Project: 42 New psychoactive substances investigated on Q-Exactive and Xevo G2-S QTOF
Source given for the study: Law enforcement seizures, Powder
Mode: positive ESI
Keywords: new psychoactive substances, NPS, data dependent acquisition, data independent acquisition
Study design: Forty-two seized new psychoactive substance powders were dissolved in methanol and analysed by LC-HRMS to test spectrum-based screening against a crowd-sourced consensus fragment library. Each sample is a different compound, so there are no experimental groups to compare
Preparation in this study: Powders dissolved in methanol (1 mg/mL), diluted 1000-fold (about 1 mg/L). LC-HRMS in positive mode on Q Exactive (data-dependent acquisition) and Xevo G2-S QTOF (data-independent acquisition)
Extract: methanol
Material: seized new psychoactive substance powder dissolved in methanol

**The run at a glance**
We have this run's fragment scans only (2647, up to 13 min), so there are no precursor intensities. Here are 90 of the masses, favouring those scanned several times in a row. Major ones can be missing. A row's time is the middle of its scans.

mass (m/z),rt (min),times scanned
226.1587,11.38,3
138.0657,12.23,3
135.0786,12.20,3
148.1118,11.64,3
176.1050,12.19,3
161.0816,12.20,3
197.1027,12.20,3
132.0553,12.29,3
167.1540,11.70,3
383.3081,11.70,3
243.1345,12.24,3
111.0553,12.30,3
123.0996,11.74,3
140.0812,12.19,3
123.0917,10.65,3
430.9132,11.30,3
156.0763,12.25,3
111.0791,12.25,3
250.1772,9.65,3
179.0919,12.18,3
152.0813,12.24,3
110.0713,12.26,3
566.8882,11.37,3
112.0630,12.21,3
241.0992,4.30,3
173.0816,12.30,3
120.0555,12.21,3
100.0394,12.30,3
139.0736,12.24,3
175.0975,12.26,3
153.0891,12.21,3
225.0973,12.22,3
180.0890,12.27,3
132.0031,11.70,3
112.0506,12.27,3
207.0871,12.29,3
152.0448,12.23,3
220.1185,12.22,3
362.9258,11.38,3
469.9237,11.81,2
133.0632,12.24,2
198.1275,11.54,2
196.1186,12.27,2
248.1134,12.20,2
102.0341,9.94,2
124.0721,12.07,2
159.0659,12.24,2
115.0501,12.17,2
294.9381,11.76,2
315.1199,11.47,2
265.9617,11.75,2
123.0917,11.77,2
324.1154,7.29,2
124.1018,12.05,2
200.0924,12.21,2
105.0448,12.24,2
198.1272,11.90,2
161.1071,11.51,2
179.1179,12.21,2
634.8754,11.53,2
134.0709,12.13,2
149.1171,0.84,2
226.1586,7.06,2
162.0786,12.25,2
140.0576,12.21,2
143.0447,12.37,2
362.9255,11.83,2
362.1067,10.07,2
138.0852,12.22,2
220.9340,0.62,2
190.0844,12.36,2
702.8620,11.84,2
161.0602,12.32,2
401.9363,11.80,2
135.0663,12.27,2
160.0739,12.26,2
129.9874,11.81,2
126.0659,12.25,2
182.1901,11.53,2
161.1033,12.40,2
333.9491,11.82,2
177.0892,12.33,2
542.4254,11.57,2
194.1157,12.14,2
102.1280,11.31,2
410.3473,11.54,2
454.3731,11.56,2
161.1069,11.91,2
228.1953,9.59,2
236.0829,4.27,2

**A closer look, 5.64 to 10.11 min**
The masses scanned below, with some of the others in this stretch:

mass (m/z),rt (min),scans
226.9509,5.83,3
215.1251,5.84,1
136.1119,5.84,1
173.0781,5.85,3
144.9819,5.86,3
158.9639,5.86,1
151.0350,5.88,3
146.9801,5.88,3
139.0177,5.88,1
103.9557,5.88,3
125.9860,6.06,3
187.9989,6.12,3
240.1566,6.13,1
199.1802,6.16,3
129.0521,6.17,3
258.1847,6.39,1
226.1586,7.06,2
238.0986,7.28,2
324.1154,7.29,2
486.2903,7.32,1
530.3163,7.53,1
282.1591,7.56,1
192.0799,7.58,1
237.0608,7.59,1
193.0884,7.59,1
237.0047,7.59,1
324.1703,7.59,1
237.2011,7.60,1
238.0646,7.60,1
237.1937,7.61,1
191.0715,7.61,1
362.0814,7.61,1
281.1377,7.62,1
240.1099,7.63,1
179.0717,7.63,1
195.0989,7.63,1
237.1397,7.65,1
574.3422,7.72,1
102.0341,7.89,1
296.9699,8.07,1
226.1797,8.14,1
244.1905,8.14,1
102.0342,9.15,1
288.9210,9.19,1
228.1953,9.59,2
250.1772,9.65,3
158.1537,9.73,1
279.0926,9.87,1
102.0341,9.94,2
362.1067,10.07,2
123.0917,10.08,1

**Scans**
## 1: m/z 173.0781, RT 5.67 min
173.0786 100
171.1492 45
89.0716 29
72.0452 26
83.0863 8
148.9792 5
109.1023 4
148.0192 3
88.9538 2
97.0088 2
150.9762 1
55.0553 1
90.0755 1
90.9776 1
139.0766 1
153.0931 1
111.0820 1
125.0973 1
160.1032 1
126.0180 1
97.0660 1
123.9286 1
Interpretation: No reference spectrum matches. No confident formula.

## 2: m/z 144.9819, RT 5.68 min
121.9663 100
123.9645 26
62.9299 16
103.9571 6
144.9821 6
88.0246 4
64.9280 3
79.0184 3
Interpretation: Likely inorganic or metal-containing ion. Estimated probability 0.80.

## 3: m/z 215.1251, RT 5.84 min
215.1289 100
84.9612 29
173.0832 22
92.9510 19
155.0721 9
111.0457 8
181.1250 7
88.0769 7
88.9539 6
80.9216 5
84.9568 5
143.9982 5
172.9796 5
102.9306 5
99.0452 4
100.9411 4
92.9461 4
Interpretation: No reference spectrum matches. No confident formula.

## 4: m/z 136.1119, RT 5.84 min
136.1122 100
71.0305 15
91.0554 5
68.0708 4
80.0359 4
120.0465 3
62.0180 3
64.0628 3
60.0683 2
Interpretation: Ion formula C9H14N+; adduct and structure open.

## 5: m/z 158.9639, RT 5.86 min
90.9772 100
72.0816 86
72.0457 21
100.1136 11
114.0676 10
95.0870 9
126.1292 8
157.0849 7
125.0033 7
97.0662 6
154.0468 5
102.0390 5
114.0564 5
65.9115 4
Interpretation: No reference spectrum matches. No confident formula.

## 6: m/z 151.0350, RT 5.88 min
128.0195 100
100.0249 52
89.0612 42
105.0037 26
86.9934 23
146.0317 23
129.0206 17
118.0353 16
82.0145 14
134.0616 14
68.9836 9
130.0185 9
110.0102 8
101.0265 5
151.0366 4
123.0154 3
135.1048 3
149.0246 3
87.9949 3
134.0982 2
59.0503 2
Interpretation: Probably not a sample metabolite as such: magnesium adduct ion, MgC5H7N2O2+. Estimated probability 0.79.

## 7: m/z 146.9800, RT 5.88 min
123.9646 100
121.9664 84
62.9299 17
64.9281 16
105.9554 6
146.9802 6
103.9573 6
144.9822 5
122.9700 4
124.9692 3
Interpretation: Likely inorganic or metal-containing ion. Estimated probability 0.80.

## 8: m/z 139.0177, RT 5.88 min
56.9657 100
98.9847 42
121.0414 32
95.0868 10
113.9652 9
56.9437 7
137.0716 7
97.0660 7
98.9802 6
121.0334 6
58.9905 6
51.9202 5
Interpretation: Probably not a sample metabolite as such: calcium adduct ion, CaC4H7N2O+. A better scan would help confirm this. Estimated probability 0.90.

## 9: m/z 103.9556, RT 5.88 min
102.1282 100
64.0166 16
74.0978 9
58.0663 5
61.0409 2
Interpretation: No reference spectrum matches. No confident formula.

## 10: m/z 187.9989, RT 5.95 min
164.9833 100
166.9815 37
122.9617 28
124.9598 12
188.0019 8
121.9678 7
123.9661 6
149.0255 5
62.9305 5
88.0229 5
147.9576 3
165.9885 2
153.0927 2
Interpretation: Likely inorganic or metal-containing ion. Estimated probability 0.80.

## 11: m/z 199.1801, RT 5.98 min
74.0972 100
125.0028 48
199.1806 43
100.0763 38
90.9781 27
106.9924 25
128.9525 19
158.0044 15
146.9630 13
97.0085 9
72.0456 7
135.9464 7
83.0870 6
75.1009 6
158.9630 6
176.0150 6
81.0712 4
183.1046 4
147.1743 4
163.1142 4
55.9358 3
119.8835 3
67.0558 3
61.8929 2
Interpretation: Ion C11H23N2O+, likely [M+H]+ of C11H22N2O; structure open.

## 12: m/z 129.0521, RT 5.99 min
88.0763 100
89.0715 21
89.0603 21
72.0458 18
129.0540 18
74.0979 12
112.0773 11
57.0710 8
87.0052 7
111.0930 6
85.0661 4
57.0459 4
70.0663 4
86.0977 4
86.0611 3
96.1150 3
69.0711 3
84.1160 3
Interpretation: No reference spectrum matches. No confident formula. Fragments with one fitting formula: 89.0603 C4H9O2+, 57.0710 C4H9+.

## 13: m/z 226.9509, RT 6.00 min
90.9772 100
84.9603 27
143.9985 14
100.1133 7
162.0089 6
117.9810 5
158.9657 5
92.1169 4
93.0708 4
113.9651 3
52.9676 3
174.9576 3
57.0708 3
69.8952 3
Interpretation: Likely salt cluster ion. Estimated probability 0.80.

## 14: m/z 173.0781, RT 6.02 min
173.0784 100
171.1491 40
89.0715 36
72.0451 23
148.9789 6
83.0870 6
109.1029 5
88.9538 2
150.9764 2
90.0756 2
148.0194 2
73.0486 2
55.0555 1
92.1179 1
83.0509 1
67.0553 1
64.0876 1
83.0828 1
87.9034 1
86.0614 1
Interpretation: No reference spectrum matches. No confident formula.

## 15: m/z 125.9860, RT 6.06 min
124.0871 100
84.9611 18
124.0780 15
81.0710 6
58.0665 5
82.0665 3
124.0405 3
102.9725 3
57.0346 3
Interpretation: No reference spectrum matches. No confident formula.

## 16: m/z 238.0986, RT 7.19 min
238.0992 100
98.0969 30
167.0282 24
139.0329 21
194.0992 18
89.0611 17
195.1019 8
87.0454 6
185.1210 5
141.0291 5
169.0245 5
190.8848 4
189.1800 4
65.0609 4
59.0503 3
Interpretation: Ion formula probably C13H17ClNO+. The call may need more than this one scan.

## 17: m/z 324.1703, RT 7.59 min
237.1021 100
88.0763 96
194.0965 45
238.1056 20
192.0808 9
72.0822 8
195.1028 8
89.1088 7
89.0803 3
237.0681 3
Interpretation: Ion C19H22N3O2+, likely [M+H]+ of C19H21N3O2; structure open. Estimated probability 0.82.
Annotated peaks: 237.1021: C15H13N2O+ loss of C4H9NO | 194.0965: C14H12N+ | 192.0808: C14H10N+ | 89.1088: C4H13N2+ | 88.0763: C4H10NO+ | 72.0822: C4H10N+

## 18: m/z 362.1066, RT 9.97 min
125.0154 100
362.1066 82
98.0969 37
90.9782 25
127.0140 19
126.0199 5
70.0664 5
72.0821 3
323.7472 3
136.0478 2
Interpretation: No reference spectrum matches. Ranked ion formulas (unconfirmed): C11H22N3NaO7P+, score 0.10. Fragments with one fitting formula: 98.0969 C6H12N+.

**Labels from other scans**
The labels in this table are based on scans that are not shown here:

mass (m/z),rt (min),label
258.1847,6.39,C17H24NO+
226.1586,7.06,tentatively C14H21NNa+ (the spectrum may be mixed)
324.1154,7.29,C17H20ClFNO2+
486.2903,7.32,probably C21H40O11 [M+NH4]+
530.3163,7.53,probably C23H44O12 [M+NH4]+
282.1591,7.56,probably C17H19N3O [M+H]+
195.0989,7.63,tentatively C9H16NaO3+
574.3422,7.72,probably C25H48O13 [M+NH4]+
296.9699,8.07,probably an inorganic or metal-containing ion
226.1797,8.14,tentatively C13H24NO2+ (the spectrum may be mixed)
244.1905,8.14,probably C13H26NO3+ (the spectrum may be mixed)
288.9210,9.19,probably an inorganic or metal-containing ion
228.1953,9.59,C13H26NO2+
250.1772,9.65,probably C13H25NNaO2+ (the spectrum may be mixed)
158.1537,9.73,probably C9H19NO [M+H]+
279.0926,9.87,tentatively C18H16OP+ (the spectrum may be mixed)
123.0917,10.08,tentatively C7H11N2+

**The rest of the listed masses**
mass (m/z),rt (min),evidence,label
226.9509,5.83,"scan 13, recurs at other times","probably a salt cluster ion (perhaps background, or a peak's tail)"
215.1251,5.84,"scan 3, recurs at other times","unassigned (perhaps background, or a peak's tail)"
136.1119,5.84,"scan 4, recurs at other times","probably C9H14N+ (perhaps background, or a peak's tail)"
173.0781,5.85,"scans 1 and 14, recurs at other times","unassigned (perhaps background, or a peak's tail)"
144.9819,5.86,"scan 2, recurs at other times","probably an inorganic or metal-containing ion (perhaps background, or a peak's tail)"
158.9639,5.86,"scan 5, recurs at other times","unassigned (perhaps background, or a peak's tail)"
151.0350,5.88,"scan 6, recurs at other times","probably a magnesium adduct ion (perhaps background, or a peak's tail)"
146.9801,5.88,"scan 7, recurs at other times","probably an inorganic or metal-containing ion (perhaps background, or a peak's tail)"
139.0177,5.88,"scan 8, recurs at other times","probably a calcium adduct ion (perhaps background, or a peak's tail)"
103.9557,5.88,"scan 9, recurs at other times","unassigned (perhaps background, or a peak's tail)"
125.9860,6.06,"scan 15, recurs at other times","unassigned (perhaps background, or a peak's tail)"
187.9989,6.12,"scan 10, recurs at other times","probably an inorganic or metal-containing ion (perhaps background, or a peak's tail)"
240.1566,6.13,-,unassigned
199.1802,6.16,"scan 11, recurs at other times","probably C11H22N2O [M+H]+ (perhaps background, or a peak's tail)"
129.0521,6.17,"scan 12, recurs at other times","unassigned (perhaps background, or a peak's tail)"
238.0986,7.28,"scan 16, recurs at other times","tentatively C13H17ClNO+ (perhaps background, or a peak's tail)"
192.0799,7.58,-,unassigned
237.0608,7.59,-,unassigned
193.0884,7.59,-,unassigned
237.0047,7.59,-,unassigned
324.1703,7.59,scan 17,probably C19H21N3O2 [M+H]+
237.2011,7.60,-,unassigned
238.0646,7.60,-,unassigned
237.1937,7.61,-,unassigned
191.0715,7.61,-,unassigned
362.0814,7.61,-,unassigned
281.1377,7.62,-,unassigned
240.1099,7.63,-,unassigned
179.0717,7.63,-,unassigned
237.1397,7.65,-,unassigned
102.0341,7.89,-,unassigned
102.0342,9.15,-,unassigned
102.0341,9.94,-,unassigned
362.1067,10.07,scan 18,unassigned